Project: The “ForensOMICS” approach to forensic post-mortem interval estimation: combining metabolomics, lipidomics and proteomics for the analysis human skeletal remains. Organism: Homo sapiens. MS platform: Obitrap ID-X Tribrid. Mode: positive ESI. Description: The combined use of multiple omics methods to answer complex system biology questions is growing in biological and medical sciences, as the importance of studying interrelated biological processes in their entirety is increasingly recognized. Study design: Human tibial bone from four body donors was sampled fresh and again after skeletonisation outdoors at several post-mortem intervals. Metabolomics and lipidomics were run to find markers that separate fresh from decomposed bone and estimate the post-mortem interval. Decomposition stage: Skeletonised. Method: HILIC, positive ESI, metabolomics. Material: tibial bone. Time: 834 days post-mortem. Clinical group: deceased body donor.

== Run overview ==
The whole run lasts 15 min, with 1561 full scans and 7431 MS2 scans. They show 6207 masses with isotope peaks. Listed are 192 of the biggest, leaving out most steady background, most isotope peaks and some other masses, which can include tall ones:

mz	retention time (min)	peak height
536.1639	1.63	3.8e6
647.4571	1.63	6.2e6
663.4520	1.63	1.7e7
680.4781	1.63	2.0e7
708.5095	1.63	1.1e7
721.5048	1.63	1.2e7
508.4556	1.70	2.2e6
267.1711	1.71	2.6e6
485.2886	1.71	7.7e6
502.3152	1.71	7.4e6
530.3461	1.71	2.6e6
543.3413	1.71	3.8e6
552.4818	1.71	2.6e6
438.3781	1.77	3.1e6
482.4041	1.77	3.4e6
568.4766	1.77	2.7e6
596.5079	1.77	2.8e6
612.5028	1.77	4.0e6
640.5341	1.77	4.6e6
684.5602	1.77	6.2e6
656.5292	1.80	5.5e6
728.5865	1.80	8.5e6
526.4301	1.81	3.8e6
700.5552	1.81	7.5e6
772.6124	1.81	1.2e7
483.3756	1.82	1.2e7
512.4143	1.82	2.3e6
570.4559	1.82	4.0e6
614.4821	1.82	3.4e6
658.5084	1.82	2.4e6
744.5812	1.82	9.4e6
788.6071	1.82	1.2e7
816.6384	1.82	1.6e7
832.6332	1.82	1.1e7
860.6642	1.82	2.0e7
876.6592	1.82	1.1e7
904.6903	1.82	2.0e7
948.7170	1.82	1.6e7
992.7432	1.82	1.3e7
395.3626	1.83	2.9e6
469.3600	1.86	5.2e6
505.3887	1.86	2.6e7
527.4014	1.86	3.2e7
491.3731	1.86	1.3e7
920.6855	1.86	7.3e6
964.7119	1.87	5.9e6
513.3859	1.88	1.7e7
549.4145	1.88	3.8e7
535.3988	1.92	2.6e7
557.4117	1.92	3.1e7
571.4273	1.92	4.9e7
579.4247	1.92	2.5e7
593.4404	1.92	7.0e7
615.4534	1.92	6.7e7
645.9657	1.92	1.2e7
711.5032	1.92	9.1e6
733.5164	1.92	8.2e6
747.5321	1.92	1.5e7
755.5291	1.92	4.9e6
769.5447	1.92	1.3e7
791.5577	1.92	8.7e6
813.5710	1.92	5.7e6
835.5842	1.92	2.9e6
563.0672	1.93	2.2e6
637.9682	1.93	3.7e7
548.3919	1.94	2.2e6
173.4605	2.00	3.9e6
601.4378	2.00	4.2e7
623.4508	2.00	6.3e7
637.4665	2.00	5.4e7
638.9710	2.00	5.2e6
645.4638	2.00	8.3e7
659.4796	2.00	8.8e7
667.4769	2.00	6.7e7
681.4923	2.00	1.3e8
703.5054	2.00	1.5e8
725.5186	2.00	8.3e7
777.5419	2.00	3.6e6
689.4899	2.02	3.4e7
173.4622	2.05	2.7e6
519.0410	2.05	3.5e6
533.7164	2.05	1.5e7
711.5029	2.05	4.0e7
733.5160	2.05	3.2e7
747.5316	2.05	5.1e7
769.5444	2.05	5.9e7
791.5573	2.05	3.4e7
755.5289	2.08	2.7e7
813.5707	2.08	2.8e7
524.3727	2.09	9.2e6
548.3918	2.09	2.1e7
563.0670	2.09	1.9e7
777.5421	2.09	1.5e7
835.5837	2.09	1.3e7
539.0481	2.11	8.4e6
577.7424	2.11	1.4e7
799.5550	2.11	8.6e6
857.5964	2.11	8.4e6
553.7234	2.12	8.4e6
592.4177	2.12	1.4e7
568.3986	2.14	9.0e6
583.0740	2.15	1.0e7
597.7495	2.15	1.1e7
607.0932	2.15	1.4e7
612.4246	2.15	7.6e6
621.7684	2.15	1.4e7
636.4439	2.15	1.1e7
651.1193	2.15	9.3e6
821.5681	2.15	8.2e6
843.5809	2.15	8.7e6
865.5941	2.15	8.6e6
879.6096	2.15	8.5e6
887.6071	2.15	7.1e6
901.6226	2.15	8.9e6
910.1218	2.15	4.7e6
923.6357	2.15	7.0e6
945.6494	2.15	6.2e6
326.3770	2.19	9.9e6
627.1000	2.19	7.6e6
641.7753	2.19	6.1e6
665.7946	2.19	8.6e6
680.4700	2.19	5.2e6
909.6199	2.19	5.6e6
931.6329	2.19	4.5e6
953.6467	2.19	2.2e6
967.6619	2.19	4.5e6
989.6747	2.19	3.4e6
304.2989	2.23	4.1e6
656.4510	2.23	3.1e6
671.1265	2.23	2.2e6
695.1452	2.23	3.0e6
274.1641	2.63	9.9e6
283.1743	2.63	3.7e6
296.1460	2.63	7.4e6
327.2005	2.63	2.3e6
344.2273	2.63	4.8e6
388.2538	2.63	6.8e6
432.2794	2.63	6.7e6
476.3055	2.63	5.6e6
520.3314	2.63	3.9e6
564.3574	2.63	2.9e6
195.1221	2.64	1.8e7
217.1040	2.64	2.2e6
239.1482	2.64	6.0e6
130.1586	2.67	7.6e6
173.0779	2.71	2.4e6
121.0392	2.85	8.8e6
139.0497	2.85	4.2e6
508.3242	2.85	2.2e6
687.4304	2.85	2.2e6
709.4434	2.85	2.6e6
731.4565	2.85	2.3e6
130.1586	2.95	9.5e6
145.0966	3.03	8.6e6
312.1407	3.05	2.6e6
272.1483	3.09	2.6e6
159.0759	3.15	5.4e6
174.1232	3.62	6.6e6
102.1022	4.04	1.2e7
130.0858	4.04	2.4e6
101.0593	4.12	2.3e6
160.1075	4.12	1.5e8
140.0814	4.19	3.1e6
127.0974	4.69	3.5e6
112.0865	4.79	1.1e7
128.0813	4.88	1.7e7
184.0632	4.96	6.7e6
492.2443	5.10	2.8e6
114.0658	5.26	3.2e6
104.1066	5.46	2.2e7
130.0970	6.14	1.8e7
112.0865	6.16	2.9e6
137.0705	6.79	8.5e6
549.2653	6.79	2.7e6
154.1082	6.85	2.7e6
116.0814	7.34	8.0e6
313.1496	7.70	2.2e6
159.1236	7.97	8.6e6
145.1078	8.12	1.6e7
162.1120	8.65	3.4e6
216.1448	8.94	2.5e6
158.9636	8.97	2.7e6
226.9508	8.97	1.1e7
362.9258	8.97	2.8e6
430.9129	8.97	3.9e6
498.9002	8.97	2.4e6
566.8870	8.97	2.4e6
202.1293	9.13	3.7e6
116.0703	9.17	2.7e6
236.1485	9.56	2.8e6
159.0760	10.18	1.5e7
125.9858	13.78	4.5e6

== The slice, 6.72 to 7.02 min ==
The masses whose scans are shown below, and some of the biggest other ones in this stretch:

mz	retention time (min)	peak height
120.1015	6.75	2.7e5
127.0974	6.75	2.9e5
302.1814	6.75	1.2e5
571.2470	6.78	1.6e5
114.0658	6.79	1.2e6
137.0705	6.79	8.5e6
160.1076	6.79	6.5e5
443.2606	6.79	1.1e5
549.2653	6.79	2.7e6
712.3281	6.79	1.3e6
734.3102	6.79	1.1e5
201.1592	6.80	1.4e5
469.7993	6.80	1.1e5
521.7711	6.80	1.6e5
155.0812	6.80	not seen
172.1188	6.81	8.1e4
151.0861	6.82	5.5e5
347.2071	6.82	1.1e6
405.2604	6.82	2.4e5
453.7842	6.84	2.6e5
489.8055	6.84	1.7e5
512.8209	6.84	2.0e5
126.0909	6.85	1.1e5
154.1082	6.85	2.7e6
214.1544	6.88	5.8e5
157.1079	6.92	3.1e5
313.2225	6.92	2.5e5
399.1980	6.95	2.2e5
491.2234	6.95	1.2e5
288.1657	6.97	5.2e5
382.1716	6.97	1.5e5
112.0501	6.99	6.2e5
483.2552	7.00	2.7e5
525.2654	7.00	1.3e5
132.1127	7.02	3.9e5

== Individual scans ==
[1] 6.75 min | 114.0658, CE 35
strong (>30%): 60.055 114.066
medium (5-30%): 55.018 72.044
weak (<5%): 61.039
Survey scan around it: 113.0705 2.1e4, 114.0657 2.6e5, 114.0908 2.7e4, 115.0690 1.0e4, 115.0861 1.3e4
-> Likely formula C4H7N3O ([M+H]+, ion C4H8N3O+).
Fragment ions: m/z 55.018 C3H3O+ (CH5N3 lost); m/z 72.044 C3H6NO+ (CH2N2 lost); m/z 114.066 precursor
Structure candidates for C4H7N3O [M+H]+, most likely first: N-(diaminomethylidene)prop-2-enamide, C=CC(=O)N=C(N)N (0.25); something else (0.75)

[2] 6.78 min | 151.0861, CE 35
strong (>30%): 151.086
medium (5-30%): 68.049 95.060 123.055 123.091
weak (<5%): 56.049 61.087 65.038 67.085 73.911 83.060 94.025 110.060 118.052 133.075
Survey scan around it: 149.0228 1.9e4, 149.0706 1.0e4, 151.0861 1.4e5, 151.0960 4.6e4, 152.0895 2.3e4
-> Likely formula C8H10N2O ([M+H]+, ion C8H11N2O+).
Fragment ions: m/z 56.049 C3H6N+ (C5H5NO lost); m/z 65.038 C5H5+ (C3H6N2O lost); m/z 68.049 C4H6N+ (C4H5NO lost); m/z 83.060 C4H7N2+ (C4H4O lost); m/z 95.060 C5H7N2+ (C3H4O lost); m/z 110.060 C6H8NO+ (C2H3N lost); m/z 118.052 C7H6N2+•; m/z 123.055 C6H7N2O+ (C2H4 lost); m/z 123.091 C7H11N2+ (CO lost); m/z 133.075 C8H9N2+ (H2O lost); m/z 151.086 precursor
Structure candidates for C8H10N2O [M+H]+, most likely first: 7,8-Dihydro-3-methylpyrrolo[1,2-a]pyrimidin-2(6H)-one, Cc1cn2c(nc1=O)CCC2 (0.13); something else (0.87)

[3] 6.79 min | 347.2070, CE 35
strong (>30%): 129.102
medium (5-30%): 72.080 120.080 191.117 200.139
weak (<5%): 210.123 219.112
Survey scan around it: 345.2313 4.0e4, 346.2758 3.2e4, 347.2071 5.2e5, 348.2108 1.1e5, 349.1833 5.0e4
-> Tentative formulas, best first: C18H27N4O3+, score 0.85. Top candidate: [M+H]+ of C18H26N4O3. If C18H27N4O3+: fragment formulas: 200.139 C9H18N3O2+, 191.117 C11H15N2O+, 129.102 C6H13N2O+, 120.080 C8H10N+, 72.080 C4H10N+. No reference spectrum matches.

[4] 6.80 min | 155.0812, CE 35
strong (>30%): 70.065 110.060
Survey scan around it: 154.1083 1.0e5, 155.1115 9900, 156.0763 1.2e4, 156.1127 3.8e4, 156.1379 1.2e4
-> Likely formula C7H10N2O2 ([M+H]+, ion C7H11N2O2+). This scan alone may not settle the call.
Fragment ions: m/z 70.065 C4H8N+ (C3H3NO2 lost); m/z 110.060 C6H8NO+ (CH3NO lost)

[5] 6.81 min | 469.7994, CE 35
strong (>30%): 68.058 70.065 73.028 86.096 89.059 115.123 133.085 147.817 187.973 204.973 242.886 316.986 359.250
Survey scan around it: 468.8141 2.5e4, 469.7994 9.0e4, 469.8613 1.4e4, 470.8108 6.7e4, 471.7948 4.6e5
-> Reads as inorganic or metal-containing ion. This scan alone may not settle the call.

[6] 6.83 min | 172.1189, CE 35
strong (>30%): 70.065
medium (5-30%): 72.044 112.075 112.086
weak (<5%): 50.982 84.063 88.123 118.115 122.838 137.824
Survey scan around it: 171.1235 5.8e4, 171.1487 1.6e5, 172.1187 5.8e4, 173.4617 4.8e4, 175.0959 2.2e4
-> Ion formula C6H14N5O+; adduct and structure open.
Fragment ions: m/z 70.065 C4H8N+; m/z 72.044 C3H6NO+; m/z 112.086 C5H10N3+ (CH4N2O lost)
Structure candidates for C6H13N5O [M+H]+, most likely first: Moroxydine, N=C(N=C(N)N)N1CCOCC1 (0.19); something else (0.81)

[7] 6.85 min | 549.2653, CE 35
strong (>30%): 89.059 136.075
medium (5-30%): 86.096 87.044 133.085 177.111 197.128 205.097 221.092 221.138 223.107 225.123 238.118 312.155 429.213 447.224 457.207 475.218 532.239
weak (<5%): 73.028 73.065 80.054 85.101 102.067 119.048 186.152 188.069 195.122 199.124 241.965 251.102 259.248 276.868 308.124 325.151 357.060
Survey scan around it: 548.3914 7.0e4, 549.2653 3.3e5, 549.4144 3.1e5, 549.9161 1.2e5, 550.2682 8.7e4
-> Likely formula C25H36N6O8 ([M+H]+, ion C25H37N6O8+). The spectrum may be mixed.
Fragment ions: m/z 86.096 C5H12N+; m/z 87.044 C4H7O2+; m/z 89.059 C4H9O2+; m/z 119.048 C8H7O+; m/z 133.085 C6H13O3+; m/z 136.075 C8H10NO+; m/z 177.111 C8H17O4+; m/z 197.128 C10H17N2O2+; m/z 205.097 C11H13N2O2+; m/z 221.092 C11H13N2O3+; m/z 223.107 C11H15N2O3+; m/z 225.123 C11H17N2O3+; m/z 238.118 C11H16N3O3+; m/z 532.239 C25H34N5O8+ (NH3 lost)

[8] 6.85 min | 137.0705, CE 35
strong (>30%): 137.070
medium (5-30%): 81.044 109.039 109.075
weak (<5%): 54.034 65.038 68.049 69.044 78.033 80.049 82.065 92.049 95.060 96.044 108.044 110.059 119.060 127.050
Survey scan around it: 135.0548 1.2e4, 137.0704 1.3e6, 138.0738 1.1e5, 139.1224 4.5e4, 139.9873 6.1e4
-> Ion formula C7H9N2O+; adduct and structure open.
Fragment ions: m/z 54.034 C3H4N+ (C4H5NO lost); m/z 65.038 C5H5+ (C2H4N2O lost); m/z 68.049 C4H6N+ (C3H3NO lost); m/z 69.044 C3H5N2+ (C4H4O lost); m/z 78.033 C5H4N+ (C2H5NO lost); m/z 80.049 C5H6N+ (C2H3NO lost); m/z 81.044 C4H5N2+ (C3H4O lost); m/z 82.065 C5H8N+ (C2HNO lost); m/z 92.049 C6H6N+ (CH3NO lost); m/z 95.060 C5H7N2+ (C2H2O lost); m/z 96.044 C5H6NO+ (C2H3N lost); m/z 108.044 C6H6NO+ (CH3N lost); m/z 109.039 C5H5N2O+ (C2H4 lost); m/z 109.075 C6H9N2+ (CO lost); m/z 110.059 C6H8NO+ (HCN lost); m/z 119.060 C7H7N2+ (H2O lost); m/z 137.070 precursor

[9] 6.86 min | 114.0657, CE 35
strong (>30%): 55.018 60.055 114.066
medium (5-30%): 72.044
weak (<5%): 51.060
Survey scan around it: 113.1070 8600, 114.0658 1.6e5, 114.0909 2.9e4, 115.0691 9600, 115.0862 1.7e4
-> Likely formula C4H7N3O ([M+H]+, ion C4H8N3O+).
Fragment ions: m/z 55.018 C3H3O+ (CH5N3 lost); m/z 72.044 C3H6NO+ (CH2N2 lost); m/z 114.066 precursor
Structure candidates for C4H7N3O [M+H]+, most likely first: N-(diaminomethylidene)prop-2-enamide, C=CC(=O)N=C(N)N (0.25); something else (0.75)

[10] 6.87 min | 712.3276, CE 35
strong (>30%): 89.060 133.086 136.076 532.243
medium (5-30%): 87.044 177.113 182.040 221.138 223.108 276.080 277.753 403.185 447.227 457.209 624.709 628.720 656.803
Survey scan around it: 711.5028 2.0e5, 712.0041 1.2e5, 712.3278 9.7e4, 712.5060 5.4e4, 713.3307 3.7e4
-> Tentative composition C34H46N7O10+. The spectrum may be mixed.
Fragment ions: m/z 87.044 C4H7O2+; m/z 182.040 C3H8N3O6+; m/z 457.209 C28H29N2O4+

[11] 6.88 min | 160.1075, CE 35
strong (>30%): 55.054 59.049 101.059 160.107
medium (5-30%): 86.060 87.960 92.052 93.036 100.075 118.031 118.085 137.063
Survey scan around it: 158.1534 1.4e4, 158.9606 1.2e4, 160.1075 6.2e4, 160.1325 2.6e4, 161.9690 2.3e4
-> Likely formula C6H13N3O2 ([M+H]+, ion C6H14N3O2+).
Fragment ions: m/z 55.054 C4H7+; m/z 59.049 C3H7O+; m/z 86.060 C4H8NO+ (C2H6N2O lost); m/z 100.075 C5H10NO+ (CH4N2O lost); m/z 101.059 C5H9O2+ (CH5N3 lost); m/z 118.085 C5H12NO2+ (CH2N2 lost); m/z 160.107 precursor
Structure candidates for C6H13N3O2 [M+H]+, most likely first: delta-guanidinovaleric acid, N=C(N)NCCCCC(=O)O (0.20); something else (0.80)

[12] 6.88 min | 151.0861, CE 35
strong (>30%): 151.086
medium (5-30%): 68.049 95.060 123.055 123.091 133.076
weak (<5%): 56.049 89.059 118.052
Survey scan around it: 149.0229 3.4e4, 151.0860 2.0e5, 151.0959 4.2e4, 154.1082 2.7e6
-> Likely formula C8H10N2O ([M+H]+, ion C8H11N2O+).
Fragment ions: m/z 56.049 C3H6N+ (C5H5NO lost); m/z 68.049 C4H6N+ (C4H5NO lost); m/z 95.060 C5H7N2+ (C3H4O lost); m/z 118.052 C7H6N2+•; m/z 123.055 C6H7N2O+ (C2H4 lost); m/z 123.091 C7H11N2+ (CO lost); m/z 133.076 C8H9N2+ (H2O lost); m/z 151.086 precursor
Structure candidates for C8H10N2O [M+H]+, most likely first: 7,8-Dihydro-3-methylpyrrolo[1,2-a]pyrimidin-2(6H)-one, Cc1cn2c(nc1=O)CCC2 (0.13); something else (0.87)

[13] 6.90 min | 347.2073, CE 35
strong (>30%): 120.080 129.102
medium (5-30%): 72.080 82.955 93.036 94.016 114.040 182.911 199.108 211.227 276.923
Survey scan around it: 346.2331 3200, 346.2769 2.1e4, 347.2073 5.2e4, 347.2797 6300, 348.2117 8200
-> No formula scored well. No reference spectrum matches.

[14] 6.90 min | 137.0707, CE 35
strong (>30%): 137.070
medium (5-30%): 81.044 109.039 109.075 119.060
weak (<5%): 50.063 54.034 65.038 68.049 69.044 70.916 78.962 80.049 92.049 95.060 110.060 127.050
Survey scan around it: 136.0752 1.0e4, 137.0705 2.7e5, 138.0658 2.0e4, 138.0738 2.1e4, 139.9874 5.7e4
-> Ion formula C7H9N2O+; adduct and structure open.
Fragment ions: m/z 54.034 C3H4N+ (C4H5NO lost); m/z 65.038 C5H5+ (C2H4N2O lost); m/z 68.049 C4H6N+ (C3H3NO lost); m/z 69.044 C3H5N2+ (C4H4O lost); m/z 80.049 C5H6N+ (C2H3NO lost); m/z 81.044 C4H5N2+ (C3H4O lost); m/z 92.049 C6H6N+ (CH3NO lost); m/z 95.060 C5H7N2+ (C2H2O lost); m/z 109.039 C5H5N2O+ (C2H4 lost); m/z 109.075 C6H9N2+ (CO lost); m/z 110.060 C6H8NO+ (HCN lost); m/z 119.060 C7H7N2+ (H2O lost); m/z 137.070 precursor

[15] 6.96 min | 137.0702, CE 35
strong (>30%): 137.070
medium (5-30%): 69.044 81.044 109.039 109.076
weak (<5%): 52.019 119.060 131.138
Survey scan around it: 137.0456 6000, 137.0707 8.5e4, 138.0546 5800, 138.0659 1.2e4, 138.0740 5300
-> Ion formula C7H9N2O+; adduct and structure open.
Fragment ions: m/z 69.044 C3H5N2+ (C4H4O lost); m/z 81.044 C4H5N2+ (C3H4O lost); m/z 109.039 C5H5N2O+ (C2H4 lost); m/z 109.076 C6H9N2+ (CO lost); m/z 119.060 C7H7N2+ (H2O lost); m/z 137.070 precursor

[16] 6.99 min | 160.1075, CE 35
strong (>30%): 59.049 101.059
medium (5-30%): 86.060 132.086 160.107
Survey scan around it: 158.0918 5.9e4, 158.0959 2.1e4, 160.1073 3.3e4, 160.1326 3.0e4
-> Likely formula C6H13N3O2 ([M+H]+, ion C6H14N3O2+). Class: Carboxylic acids and derivatives.
Fragment ions: m/z 59.049 C3H7O+; m/z 86.060 C4H8NO+ (C2H6N2O lost); m/z 101.059 C5H9O2+ (CH5N3 lost); m/z 160.107 precursor
Structure candidates for C6H13N3O2 [M+H]+, most likely first: Guanidinobutyric acid methyl ester, COC(=O)CCCNC(=N)N (0.49); something else (0.51)

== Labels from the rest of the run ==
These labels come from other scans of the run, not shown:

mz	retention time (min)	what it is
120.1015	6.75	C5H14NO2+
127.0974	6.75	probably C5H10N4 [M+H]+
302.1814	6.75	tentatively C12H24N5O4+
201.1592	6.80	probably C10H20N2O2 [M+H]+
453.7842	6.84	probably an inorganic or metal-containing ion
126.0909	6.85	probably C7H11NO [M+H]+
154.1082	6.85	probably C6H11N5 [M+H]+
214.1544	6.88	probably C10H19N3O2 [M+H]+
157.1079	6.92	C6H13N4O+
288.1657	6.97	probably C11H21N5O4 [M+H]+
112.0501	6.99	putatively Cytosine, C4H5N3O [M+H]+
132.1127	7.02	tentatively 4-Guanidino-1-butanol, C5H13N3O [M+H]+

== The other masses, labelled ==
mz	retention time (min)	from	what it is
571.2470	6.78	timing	probably [M+Na]+ of the molecule that gives 549.2653 (C25H36N6O8)
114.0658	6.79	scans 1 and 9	probably C4H7N3O [M+H]+
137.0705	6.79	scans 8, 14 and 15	C7H9N2O+
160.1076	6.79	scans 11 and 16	probably C6H13N3O2 [M+H]+
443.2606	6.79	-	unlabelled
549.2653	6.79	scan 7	probably C25H36N6O8 [M+H]+ (the spectrum may be mixed)
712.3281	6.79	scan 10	tentatively C34H46N7O10+ (the spectrum may be mixed)
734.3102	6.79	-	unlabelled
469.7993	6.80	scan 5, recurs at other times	probably an inorganic or metal-containing ion (perhaps background, or a peak's tail)
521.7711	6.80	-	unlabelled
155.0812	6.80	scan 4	probably C7H10N2O2 [M+H]+ (not in the survey scan, so doubtful)
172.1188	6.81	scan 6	C6H14N5O+
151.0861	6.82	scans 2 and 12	probably C8H10N2O [M+H]+
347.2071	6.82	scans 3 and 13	unlabelled
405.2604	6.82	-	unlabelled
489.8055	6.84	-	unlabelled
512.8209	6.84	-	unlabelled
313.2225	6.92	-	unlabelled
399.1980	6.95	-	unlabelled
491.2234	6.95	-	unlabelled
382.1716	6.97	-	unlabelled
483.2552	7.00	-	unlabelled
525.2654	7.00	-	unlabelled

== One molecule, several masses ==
- At 6.79 min, 2 masses probably come from one molecule, C25H36N6O8: 549.2653 [M+H]+ and 571.2470 [M+Na]+.